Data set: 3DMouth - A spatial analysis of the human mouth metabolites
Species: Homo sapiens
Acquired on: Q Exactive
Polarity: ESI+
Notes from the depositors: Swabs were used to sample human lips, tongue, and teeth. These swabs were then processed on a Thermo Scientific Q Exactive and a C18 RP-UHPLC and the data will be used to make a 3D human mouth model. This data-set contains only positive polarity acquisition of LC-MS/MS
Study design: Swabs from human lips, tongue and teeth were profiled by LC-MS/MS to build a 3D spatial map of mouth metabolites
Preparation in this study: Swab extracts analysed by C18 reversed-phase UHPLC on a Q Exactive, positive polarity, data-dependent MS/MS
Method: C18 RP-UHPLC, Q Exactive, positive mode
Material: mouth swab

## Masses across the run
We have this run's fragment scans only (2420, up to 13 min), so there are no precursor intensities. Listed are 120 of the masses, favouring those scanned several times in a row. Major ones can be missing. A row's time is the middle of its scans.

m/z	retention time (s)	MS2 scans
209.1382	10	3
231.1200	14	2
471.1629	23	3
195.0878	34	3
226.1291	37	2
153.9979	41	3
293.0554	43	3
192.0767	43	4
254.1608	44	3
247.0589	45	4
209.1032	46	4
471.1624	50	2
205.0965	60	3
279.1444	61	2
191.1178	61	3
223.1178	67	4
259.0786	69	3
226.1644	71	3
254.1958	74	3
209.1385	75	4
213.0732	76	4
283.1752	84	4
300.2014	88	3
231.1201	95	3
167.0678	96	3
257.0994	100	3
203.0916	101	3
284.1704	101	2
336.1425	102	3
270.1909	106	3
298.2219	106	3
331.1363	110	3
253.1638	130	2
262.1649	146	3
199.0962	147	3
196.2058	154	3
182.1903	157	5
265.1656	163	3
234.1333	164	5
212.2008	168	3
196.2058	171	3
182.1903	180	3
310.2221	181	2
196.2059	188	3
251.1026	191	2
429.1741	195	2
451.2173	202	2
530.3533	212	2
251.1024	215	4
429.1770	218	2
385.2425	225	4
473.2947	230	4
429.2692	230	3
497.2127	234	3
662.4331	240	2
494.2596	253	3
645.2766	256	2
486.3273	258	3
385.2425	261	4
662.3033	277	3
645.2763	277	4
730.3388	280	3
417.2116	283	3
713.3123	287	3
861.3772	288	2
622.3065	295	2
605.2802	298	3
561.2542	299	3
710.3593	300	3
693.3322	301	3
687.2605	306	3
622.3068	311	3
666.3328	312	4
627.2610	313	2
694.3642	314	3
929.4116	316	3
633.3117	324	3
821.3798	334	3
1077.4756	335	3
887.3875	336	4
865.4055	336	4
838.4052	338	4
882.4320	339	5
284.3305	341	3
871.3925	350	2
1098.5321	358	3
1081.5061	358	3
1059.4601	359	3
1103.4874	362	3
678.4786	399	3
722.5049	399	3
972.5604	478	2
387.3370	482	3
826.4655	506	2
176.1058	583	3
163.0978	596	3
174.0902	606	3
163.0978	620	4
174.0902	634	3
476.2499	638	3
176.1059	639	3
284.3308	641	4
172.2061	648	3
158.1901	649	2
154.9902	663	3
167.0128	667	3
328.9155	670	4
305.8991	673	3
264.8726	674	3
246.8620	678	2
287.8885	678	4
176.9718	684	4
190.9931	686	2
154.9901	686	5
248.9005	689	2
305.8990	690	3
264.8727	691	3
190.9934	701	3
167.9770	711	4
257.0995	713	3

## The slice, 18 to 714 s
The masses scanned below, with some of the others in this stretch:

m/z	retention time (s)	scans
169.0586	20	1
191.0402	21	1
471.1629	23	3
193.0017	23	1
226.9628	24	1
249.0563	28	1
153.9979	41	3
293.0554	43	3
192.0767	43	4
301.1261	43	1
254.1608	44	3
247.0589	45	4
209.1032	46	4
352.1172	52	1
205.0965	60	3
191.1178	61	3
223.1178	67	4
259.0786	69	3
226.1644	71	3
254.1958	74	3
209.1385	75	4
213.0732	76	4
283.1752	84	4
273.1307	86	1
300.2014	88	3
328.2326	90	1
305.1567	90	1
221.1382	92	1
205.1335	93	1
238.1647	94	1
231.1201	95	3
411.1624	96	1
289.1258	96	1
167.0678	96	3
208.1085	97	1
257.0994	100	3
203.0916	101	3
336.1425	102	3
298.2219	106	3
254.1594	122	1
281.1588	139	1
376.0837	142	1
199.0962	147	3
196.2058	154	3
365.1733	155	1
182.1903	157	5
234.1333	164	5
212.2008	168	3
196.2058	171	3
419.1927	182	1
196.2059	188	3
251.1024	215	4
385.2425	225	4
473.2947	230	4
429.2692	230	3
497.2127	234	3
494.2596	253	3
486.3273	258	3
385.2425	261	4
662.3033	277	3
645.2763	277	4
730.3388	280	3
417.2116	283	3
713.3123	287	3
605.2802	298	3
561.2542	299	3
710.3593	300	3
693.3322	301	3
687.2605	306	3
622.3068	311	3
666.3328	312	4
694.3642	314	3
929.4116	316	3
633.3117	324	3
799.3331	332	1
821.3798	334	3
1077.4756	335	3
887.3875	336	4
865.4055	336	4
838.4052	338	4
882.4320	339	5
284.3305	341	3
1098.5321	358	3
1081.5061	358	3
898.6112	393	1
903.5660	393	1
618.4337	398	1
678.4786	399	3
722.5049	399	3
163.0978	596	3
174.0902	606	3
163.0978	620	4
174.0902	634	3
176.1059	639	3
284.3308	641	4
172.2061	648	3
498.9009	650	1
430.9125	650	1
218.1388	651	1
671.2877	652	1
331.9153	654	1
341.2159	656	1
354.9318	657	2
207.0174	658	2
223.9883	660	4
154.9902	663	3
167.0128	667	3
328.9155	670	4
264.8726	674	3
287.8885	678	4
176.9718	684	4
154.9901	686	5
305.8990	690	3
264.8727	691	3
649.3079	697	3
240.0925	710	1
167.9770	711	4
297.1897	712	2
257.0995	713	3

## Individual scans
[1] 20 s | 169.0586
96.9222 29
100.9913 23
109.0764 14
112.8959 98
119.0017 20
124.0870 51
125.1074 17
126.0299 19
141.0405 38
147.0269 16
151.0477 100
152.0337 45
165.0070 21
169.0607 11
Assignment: [M+Na]+ of C5H10N2O3, probably Glutamine, NC(=O)CCC(N)C(=O)O.

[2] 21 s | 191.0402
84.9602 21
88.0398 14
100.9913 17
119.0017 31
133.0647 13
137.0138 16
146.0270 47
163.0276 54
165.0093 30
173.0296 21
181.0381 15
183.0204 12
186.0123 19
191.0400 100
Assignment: Comes out with scan 1, and together they fit one molecule, C5H10N2O3, as [M+Na]+ there and [M+2Na-H]+ here. From this scan alone: Probably not a sample metabolite as such: calcium adduct ion, CaC6H15O2S+. Estimated probability 0.57.

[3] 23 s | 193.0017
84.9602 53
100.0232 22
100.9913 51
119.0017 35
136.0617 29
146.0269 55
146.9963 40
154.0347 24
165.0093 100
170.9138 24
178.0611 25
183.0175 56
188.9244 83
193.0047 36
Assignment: Neutral losses: CH2O2 to 146.9963, C2H2O3 to 119.0017.

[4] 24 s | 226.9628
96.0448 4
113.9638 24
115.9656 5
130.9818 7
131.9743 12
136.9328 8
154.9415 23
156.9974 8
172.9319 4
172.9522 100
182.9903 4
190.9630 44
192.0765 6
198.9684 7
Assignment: Reads as inorganic or metal-containing ion. Estimated probability 0.80.

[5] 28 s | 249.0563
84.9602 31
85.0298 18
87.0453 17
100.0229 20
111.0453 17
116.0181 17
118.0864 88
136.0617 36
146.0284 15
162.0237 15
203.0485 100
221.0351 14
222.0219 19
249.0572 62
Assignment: Ranked ion formulas (unconfirmed): C8H13N2O5S+, score 0.18. Small ions: 118.0864 C5H12NO2+, 87.0453 C4H7O2+, 85.0298 C4H5O2+.

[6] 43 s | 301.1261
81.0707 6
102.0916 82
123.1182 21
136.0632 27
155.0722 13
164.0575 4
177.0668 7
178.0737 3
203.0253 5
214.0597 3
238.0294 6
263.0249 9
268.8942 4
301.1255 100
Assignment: Ion formula probably C13H18N4NaO3+. Another ion of the same compound would help confirm this. Estimated probability 0.55.
Fragment ions:
- 301.1255 precursor
- 123.1182 C9H15+
- 102.0916 C5H12NO+
- 81.0707 C6H9+

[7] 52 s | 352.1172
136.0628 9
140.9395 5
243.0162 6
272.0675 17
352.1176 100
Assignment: Ion formula probably C16H19KN5O2+. Another ion of the same compound would help confirm this. Estimated probability 0.64.
Fragment ions:
- 352.1176 precursor
- 136.0628 C5H6N5+

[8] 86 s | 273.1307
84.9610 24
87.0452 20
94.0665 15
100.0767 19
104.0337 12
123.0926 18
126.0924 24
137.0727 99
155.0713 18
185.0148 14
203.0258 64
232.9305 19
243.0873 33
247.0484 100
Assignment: Small ions: 123.0926 C7H11N2+, 94.0665 C6H8N+, 87.0452 C4H7O2+.

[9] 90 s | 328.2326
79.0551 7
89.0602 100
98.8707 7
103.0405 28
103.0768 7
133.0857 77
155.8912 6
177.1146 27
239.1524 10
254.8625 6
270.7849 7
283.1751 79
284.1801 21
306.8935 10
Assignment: Ion formula probably C14H34NO7+. Estimated probability 0.90. Likely class: Organooxygen compounds.
Fragment ions:
- 283.1751 C12H27O7+ (C2H7N lost)
- 103.0768 C5H11O2+
- 103.0405 C4H7O3+
- 89.0602 C4H9O2+
- 79.0551 C6H7+

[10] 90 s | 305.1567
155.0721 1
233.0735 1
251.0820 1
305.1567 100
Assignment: Ion formula probably C12H26NaO7+. This scan alone may not settle the call.

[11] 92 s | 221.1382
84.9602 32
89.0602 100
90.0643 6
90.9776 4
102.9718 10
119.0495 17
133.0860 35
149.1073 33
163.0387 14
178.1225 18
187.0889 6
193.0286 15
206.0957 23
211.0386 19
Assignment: Ion C10H21O5+, likely [M+H]+ of C10H20O5; structure open.

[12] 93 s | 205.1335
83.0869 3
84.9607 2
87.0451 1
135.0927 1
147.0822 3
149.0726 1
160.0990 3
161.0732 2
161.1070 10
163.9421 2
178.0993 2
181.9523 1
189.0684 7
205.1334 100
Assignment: Ion C12H17N2O+, likely [M+H]+ of C12H16N2O; structure open. Estimated probability 0.84.
Fragment ions:
- 205.1334 precursor
- 161.1070 C10H13N2+ (C2H4O lost)
- 161.0732 C9H9N2O+ (C3H8 lost)
- 149.0726 C8H9N2O+ (C4H8 lost)
- 147.0822 C10H11O+ (C2H6N2 lost)
- 135.0927 C8H11N2+ (C4H6O lost)
- 83.0869 C6H11+

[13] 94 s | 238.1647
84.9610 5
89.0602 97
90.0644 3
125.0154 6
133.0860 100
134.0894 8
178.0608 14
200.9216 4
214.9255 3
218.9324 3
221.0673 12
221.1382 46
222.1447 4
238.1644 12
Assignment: Elutes with scan 11, and the two masses fit one molecule, C10H20O5, as [M+H]+ there and [M+NH4]+ here. [M+NH4]+ of C10H20O5; best candidate, uncertain: 15-Crown-5, C1COCCOCCOCCOCCO1. Estimated probability 0.59. Likely class: Organooxygen compounds.
Fragment ions:
- 238.1644 precursor
- 221.1382 C10H21O5+ (NH3 lost)
- 89.0602 C4H9O2+
Chance of each structure:
- 15-Crown-5, C1COCCOCCOCCOCCO1 as [M+NH4]+ 0.59
- 2-[2-[2-[2-(2-aminoethoxy)ethoxy]ethoxy]ethoxy]ethanol, NCCOCCOCCOCCOCCO as [M+H]+ 0.05
- other 0.36

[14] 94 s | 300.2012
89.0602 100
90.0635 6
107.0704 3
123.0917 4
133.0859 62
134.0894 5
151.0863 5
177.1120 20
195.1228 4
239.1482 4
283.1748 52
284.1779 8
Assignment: Best structure, with high confidence: Hexaethylene glycol, OCCOCCOCCOCCOCCOCCO (C12H26O7, [M+NH4]+). Estimated probability 0.94. Likely class: Organooxygen compounds.
Fragment ions:
- 283.1748 C12H27O7+ (NH3 lost)
- 89.0602 C4H9O2+ from *CCOCCO
Chance of each structure for C12H26O7 [M+NH4]+:
- Hexaethylene glycol, OCCOCCOCCOCCOCCOCCO 0.94
- other 0.06

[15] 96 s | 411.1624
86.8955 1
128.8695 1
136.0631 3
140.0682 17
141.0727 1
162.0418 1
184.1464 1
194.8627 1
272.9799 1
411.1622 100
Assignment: The ion is C18H28NaO9+. Another ion of the same compound would help confirm this.

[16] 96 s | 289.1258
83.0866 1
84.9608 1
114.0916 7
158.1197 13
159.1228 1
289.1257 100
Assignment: Ion formula probably C11H22NaO7+. Another ion of the same compound would help confirm this.

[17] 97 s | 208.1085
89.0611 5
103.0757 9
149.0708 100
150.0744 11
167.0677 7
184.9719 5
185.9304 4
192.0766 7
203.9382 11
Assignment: Ion C10H14N3O2+, likely [M+H]+ of C10H13N3O2; structure open. Estimated probability 0.73.
Fragment ions:
- 192.0766 C9H10N3O2+ (CH4 lost)
- 149.0708 C8H9N2O+ (C2H5NO lost)
- 103.0757 C5H11O2+

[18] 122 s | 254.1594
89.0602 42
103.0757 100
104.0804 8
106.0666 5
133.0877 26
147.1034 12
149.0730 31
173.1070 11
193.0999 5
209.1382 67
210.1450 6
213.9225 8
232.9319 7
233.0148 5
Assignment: [M+NH4]+ of C10H20O6; a weak lead is 2-[2-[2-(2-methoxyethoxy)ethoxy]ethoxy]ethyl formate, COCCOCCOCCOCCOC=O or something close to it. Estimated probability 0.51. Likely class: Carboxylic acids and derivatives.
Fragment ions:
- 209.1382 C9H21O5+ (CH3NO lost)
- 147.1034 C7H15O3+
- 103.0757 C5H11O2+
- 89.0602 C4H9O2+
Chance of each structure for C10H20O6 [M+NH4]+:
- 2-[2-[2-(2-methoxyethoxy)ethoxy]ethoxy]ethyl formate, COCCOCCOCCOCCOC=O 0.35
- other 0.65

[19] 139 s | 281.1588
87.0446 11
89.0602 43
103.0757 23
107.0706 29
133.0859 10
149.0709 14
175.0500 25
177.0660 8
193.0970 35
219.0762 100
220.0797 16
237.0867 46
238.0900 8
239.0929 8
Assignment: The ion is C12H25O7+. This scan alone may not settle the call. Some main peaks are unassigned, so the spectrum may be mixed.

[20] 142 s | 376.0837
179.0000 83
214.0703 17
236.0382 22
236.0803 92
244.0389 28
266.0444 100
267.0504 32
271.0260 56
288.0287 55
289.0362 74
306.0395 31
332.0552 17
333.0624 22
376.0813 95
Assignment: Ranked ion formulas (unconfirmed): C13H18N3O8S+, score 0.10.

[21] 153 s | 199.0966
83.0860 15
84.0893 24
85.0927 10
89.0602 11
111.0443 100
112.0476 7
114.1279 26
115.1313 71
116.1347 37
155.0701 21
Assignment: Ion formula probably C10H15O4+.

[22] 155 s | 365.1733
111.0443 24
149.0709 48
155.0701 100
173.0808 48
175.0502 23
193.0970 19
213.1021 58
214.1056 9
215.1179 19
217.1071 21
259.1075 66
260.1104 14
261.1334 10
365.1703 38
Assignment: Ion C18H25N2O6+, likely [M+H]+ of C18H24N2O6; structure open. Estimated probability 0.88.
Fragment ions:
- 365.1703 precursor
- 261.1334 C12H21O6+
- 259.1075 C14H15N2O3+
- 217.1071 C10H17O5+
- 215.1179 C13H15N2O+
- 213.1021 C13H13N2O+
- 193.0970 C10H13N2O2+
- 175.0502 C9H7N2O2+
- 173.0808 C8H13O4+
- 149.0709 C8H9N2O+
- 111.0443 C6H7O2+

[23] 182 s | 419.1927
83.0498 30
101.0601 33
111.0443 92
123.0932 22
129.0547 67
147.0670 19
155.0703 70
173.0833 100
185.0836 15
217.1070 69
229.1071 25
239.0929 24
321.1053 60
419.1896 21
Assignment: Ion C19H31O10+, likely [M+H]+ of C19H30O10; structure open. Estimated probability 0.75.
Fragment ions:
- 419.1896 precursor
- 239.0929 C12H15O5+
- 229.1071 C11H17O5+
- 217.1070 C10H17O5+
- 147.0670 C6H11O4+
- 129.0547 C6H9O3+
- 111.0443 C6H7O2+
- 101.0601 C5H9O2+
- 83.0498 C5H7O+

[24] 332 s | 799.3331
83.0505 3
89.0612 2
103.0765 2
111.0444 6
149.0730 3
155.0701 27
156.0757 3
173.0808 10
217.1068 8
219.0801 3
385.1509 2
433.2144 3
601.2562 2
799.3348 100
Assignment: Ion formula probably C36H56NaO18+. Another ion of the same compound would help confirm this. Estimated probability 0.76.
Fragment ions:
- 799.3348 precursor
- 111.0444 C6H7O2+
- 103.0765 C5H11O2+
- 89.0612 C4H9O2+
- 83.0505 C5H7O+

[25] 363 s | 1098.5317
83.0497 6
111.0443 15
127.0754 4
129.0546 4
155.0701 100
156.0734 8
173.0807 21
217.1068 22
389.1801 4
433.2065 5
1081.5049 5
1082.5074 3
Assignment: Ion C50H84NO25+, likely [M+NH4]+ of C50H80O25; structure open. Estimated probability 0.75.
Fragment ions:
- 1081.5049 C50H81O25+ (NH3 lost)
- 217.1068 C10H17O5+
- 173.0807 C8H13O4+
- 129.0546 C6H9O3+
- 127.0754 C7H11O2+
- 111.0443 C6H7O2+
- 83.0497 C5H7O+

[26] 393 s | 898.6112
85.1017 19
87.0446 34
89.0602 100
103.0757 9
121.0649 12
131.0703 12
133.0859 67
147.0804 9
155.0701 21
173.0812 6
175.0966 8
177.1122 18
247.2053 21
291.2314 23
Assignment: [M+NH4]+ of C45H84O16; a weak lead is CCCCCCCCCc1ccc(OCCOCCOCCOCCOCCOCCOCCOCCOCCOCCOCCOCCOCCOCCOCCO)cc1 or something close to it. Estimated probability 0.52.
Fragment ions:
- 291.2314 C19H31O2+
- 247.2053 C17H27O+
- 177.1122 C8H17O4+
- 175.0966 C8H15O4+
- 173.0812 C8H13O4+
- 147.0804 C10H11O+
- 131.0703 C6H11O3+
- 121.0649 C8H9O+
- 103.0757 C5H11O2+
- 89.0602 C4H9O2+
- 87.0446 C4H7O2+
- 85.1017 C6H13+
Chance of each structure for C45H84O16 [M+NH4]+:
- CCCCCCCCCc1ccc(OCCOCCOCCOCCOCCOCCOCCOCCOCCOCCOCCOCCOCCOCCOCCO)cc1 0.39
- CCC(C)CCC(CC)c1ccc(OCCOCCOCCOCCOCCOCCOCCOCCOCCOCCOCCOCCOCCOCCOCCO)cc1 0.04
- other 0.57

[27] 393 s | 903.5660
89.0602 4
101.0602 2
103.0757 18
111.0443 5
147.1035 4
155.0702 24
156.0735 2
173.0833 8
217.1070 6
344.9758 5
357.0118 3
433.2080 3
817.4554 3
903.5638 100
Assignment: Elutes with scan 26, and together they fit one molecule, C45H84O16, as [M+NH4]+ there and [M+Na]+ here. [M+Na]+ of C45H84O16; a weak lead is CCCCCCCCCc1ccc(OCCOCCOCCOCCOCCOCCOCCOCCOCCOCCOCCOCCOCCOCCOCCO)cc1 or something close to it. Another ion of the same compound would help confirm this. Estimated probability 0.50.
Fragment ions:
- 903.5638 precursor
- 817.4554 C39H70NaO16+ (C6H14 lost)
- 147.1035 C7H15O3+
- 111.0443 C6H7O2+
- 103.0757 C5H11O2+
- 101.0602 C5H9O2+
- 89.0602 C4H9O2+

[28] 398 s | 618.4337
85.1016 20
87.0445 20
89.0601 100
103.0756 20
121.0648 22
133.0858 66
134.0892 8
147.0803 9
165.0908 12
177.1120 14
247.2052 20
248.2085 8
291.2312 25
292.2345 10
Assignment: Ion formula probably C33H61O10+. What was isolated is the M+1 isotope of that ion. Estimated probability 0.74.

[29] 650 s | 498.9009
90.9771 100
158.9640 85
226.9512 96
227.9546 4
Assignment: Reads as salt cluster ion. Estimated probability 0.96.

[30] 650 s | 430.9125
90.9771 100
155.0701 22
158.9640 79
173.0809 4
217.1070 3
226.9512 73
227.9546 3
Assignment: Reads as salt cluster ion. Estimated probability 0.80.

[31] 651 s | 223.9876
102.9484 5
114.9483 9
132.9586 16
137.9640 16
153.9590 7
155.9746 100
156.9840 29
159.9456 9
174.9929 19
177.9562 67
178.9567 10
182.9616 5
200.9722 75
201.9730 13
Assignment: Reads as inorganic or metal-containing ion. Estimated probability 0.80.

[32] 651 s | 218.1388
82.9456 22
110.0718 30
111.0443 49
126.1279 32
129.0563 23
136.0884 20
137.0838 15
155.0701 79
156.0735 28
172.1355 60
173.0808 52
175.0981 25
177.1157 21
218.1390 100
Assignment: Ion formula probably C10H20NO4+. Estimated probability 0.85.
Fragment ions:
- 218.1390 precursor
- 175.0981 C8H15O4+ (C2H5N lost)
- 173.0808 C8H13O4+ (C2H7N lost)
- 172.1355 C9H18NO2+ (CH2O2 lost)
- 129.0563 C6H9O3+ (C4H11NO lost)
- 126.1279 C8H16N+ (C2H4O4 lost)
- 111.0443 C6H7O2+

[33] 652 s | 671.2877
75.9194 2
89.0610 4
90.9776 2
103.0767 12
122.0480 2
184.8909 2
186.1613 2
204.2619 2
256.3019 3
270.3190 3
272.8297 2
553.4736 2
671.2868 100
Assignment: Ion formula probably C30H48NaO15+. Another ion of the same compound would help confirm this. Estimated probability 0.74.
Fragment ions:
- 671.2868 precursor
- 103.0767 C5H11O2+
- 90.9776 C3NaO2+
- 89.0610 C4H9O2+

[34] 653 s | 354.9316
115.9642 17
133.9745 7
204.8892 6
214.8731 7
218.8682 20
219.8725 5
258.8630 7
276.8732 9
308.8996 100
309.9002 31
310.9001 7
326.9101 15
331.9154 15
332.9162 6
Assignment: Reads as inorganic or metal-containing ion. Estimated probability 0.80.

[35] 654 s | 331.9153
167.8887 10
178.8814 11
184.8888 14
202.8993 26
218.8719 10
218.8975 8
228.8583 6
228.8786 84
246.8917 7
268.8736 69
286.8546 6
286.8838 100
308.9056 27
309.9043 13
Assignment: Reads as inorganic or metal-containing ion. Estimated probability 0.80.

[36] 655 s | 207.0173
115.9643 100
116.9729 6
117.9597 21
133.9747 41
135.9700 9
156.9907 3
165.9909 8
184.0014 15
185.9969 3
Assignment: Reads as inorganic or metal-containing ion. Estimated probability 0.80.

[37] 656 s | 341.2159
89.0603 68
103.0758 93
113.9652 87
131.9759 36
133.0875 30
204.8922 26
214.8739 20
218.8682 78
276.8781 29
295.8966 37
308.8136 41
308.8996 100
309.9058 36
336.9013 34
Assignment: The ion is C15H33O8+. This scan alone may not settle the call. Some main peaks are unassigned, so the spectrum may be mixed.

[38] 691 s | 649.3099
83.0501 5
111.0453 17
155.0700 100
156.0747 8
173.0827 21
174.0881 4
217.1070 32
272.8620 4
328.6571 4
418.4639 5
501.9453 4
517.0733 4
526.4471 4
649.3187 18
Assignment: Ion formula probably C30H49O15+. Estimated probability 0.66.
Fragment ions:
- 217.1070 C10H17O5+
- 173.0827 C8H13O4+
- 111.0453 C6H7O2+
- 83.0501 C5H7O+
Chance of each structure for C30H48O15 [M+H]+:
- O=C1CCCCC(=O)OCCOCCOC(=O)CCCCC(=O)OCCOCCOC(=O)CCCCC(=O)OCCOCCO1 (in silico) 0.22
- other 0.78

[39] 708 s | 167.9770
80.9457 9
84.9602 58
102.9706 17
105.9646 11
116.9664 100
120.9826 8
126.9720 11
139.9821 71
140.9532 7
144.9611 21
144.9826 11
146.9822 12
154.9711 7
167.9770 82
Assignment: Reads as inorganic or metal-containing ion. Estimated probability 0.80.

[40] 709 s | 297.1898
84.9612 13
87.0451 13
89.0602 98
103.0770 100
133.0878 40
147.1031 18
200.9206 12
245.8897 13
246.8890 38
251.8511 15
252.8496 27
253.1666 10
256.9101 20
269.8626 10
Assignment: [M+H]+ of C13H28O7; best candidate, uncertain: hexaethylene glycol monomethyl ether, COCCOCCOCCOCCOCCOCCO. This scan alone may not settle the call. Estimated probability 0.65.
Fragment ions:
- 253.1666 C11H25O6+ (C2H4O lost)
- 147.1031 C7H15O3+
- 103.0770 C5H11O2+
- 89.0602 C4H9O2+
- 87.0451 C4H7O2+
Chance of each structure for C13H28O7 [M+H]+:
- hexaethylene glycol monomethyl ether, COCCOCCOCCOCCOCCOCCO 0.65
- other 0.35

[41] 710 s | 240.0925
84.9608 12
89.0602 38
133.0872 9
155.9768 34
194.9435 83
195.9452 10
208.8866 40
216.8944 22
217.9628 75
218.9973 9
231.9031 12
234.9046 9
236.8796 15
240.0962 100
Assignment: Reads as inorganic or metal-containing ion. Estimated probability 0.80.

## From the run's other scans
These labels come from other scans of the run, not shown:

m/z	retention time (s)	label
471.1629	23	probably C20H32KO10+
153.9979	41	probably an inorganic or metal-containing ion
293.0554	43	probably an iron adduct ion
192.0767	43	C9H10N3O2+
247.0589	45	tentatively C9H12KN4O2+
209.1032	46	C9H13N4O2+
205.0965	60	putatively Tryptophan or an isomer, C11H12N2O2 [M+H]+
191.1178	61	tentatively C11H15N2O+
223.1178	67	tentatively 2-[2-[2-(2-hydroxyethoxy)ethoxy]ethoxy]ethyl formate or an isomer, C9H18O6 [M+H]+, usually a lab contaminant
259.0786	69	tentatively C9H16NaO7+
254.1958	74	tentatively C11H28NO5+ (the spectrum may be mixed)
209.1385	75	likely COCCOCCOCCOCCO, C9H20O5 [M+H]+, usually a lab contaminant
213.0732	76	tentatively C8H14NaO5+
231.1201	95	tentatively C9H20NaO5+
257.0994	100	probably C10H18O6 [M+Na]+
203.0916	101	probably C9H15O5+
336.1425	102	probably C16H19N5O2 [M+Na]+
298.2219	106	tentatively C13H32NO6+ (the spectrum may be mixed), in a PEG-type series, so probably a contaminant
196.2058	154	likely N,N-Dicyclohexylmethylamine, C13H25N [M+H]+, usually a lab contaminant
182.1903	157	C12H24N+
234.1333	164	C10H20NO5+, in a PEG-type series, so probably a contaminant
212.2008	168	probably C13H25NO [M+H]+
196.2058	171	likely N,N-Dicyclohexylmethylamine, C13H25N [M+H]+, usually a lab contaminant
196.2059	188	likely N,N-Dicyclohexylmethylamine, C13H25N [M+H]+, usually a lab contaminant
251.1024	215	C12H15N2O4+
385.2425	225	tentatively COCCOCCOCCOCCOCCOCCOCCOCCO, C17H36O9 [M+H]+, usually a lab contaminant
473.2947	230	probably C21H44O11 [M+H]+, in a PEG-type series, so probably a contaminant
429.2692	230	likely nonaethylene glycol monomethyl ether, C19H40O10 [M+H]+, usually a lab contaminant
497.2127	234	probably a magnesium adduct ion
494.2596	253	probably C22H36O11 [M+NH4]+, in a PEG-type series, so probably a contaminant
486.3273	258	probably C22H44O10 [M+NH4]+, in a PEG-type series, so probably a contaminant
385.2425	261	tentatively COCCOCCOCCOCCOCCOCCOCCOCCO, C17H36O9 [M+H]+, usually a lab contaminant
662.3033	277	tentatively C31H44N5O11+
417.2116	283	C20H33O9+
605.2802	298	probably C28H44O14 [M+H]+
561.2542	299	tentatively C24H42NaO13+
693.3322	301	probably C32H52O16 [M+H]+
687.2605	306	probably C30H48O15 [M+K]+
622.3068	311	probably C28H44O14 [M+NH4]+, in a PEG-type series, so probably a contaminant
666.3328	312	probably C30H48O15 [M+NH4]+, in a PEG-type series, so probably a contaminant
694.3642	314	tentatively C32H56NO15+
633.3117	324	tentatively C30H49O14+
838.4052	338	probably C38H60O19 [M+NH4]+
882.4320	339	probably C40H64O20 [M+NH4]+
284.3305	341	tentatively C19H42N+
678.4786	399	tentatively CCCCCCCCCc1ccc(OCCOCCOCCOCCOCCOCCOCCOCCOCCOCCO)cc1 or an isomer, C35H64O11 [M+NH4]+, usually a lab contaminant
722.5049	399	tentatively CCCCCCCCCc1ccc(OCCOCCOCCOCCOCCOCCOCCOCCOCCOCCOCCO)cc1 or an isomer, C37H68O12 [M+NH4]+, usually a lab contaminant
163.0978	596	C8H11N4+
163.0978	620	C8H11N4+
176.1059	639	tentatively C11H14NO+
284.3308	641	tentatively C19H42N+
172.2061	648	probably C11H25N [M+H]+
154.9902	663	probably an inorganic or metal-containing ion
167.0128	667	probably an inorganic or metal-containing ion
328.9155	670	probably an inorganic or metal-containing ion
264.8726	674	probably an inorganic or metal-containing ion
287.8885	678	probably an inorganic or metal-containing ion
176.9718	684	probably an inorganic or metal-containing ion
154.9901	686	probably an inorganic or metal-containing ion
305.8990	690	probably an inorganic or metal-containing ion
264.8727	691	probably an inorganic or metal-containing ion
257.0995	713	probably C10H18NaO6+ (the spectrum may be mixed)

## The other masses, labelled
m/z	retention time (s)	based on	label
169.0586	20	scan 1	likely Glutamine, C5H10N2O3 [M+Na]+
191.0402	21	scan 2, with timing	probably [M+2Na-H]+ of the molecule that gives 169.0586 (likely Glutamine)
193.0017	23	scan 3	unknown
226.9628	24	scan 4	probably an inorganic or metal-containing ion
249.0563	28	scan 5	unknown
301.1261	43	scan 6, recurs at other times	tentatively C13H18N4NaO3+ (perhaps background, or a peak's tail)
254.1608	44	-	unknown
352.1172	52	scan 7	tentatively C16H19KN5O2+
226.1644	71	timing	probably [M+NH4]+ of the molecule that gives 209.1385 (likely COCCOCCOCCOCCO), usually a lab contaminant
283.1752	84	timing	probably [M+H]+ of the molecule that gives 300.2014 (Hexaethylene glycol), usually a lab contaminant
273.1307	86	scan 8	unknown
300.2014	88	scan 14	Hexaethylene glycol, C12H26O7 [M+NH4]+, usually a lab contaminant
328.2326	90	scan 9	tentatively C14H34NO7+
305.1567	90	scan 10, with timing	probably [M+Na]+ of the molecule that gives 300.2014 (Hexaethylene glycol), usually a lab contaminant
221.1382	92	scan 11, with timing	probably [M+H]+ of the molecule that gives 238.1647 (tentatively 15-Crown-5), usually a lab contaminant
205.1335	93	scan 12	probably C12H16N2O [M+H]+
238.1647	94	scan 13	tentatively 15-Crown-5, C10H20O5 [M+NH4]+, usually a lab contaminant
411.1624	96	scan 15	probably C18H28NaO9+
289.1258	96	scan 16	tentatively C11H22NaO7+
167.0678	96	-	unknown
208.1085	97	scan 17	probably C10H13N3O2 [M+H]+
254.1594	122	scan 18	tentatively 2-[2-[2-(2-methoxyethoxy)ethoxy]ethoxy]ethyl formate or an isomer, C10H20O6 [M+NH4]+, usually a lab contaminant
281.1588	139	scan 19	probably C12H25O7+ (the spectrum may be mixed)
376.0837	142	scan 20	unknown
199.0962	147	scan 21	tentatively C10H15O4+
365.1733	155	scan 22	probably C18H24N2O6 [M+H]+
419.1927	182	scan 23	probably C19H30O10 [M+H]+
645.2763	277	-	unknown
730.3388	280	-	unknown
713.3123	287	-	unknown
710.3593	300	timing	probably [M+NH4]+ of the molecule that gives 693.3322 (C32H52O16)
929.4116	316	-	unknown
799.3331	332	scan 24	tentatively C36H56NaO18+
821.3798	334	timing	probably [M+H]+ of the molecule that gives 838.4052 (C38H60O19)
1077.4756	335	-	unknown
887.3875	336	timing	probably [M+Na]+ of the molecule that gives 882.4320 (C40H64O20)
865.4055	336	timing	probably [M+H]+ of the molecule that gives 882.4320 (C40H64O20)
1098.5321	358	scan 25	probably C50H80O25 [M+NH4]+
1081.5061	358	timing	probably [M+H]+ of the molecule that gives 1098.5321 (C50H80O25)
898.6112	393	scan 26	tentatively CCCCCCCCCc1ccc(OCCOCCOCCOCCOCCOCCOCCOCCOCCOCCOCCOCCOCCOCCOCCO)cc1 or an isomer, C45H84O16 [M+NH4]+, usually a lab contaminant
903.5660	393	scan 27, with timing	probably [M+Na]+ of the molecule that gives 898.6112 (C45H84O16), usually a lab contaminant
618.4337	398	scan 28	perhaps an isotope peak of C33H61O10+
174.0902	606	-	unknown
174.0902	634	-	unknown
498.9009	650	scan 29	probably a salt cluster ion
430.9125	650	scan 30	probably a salt cluster ion
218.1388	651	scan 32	tentatively C10H20NO4+
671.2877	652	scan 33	tentatively C30H48NaO15+
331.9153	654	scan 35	probably an inorganic or metal-containing ion
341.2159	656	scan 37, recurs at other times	probably C15H33O8+ (the spectrum may be mixed) (perhaps background, or a peak's tail)
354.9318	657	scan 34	probably an inorganic or metal-containing ion
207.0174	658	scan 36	probably an inorganic or metal-containing ion
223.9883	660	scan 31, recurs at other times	probably an inorganic or metal-containing ion (perhaps background, or a peak's tail)
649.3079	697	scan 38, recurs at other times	tentatively C30H49O15+ (perhaps background, or a peak's tail)
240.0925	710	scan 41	probably an inorganic or metal-containing ion
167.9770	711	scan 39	probably an inorganic or metal-containing ion
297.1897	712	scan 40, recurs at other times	tentatively hexaethylene glycol monomethyl ether, C13H28O7 [M+H]+, usually a lab contaminant (perhaps background, or a peak's tail)

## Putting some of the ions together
- At 20 s, 2 masses probably come from one molecule, likely Glutamine (C5H10N2O3): 169.0586 [M+Na]+ and 191.0402 [M+2Na-H]+.
- At 75 s, 2 masses probably come from one molecule, likely COCCOCCOCCOCCO (C9H20O5), usually a lab contaminant: 209.1385 [M+H]+ and 226.1644 [M+NH4]+.
- At 88 s, 3 masses probably come from one molecule, Hexaethylene glycol (C12H26O7), usually a lab contaminant: 300.2014 [M+NH4]+, 283.1752 [M+H]+ and 305.1567 [M+Na]+.
- At 94 s, 2 masses probably come from one molecule, tentatively 15-Crown-5 (C10H20O5), usually a lab contaminant: 238.1647 [M+NH4]+ and 221.1382 [M+H]+.
- At 301 s, 2 masses probably come from one molecule, C32H52O16: 693.3322 [M+H]+ and 710.3593 [M+NH4]+.
- At 338 s, 2 masses probably come from one molecule, C38H60O19: 838.4052 [M+NH4]+ and 821.3798 [M+H]+.
- At 339 s, 3 masses probably come from one molecule, C40H64O20: 882.4320 [M+NH4]+, 865.4055 [M+H]+ and 887.3875 [M+Na]+.
- At 358 s, 2 masses probably come from one molecule, C50H80O25: 1098.5321 [M+NH4]+ and 1081.5061 [M+H]+.
- At 393 s, 2 masses probably come from one molecule, tentatively CCCCCCCCCc1ccc(OCCOCCOCCOCCOCCOCCOCCOCCOCCOCCOCCOCCOCCOCCOCCO)cc1 or an isomer (C45H84O16), usually a lab contaminant: 898.6112 [M+NH4]+ and 903.5660 [M+Na]+.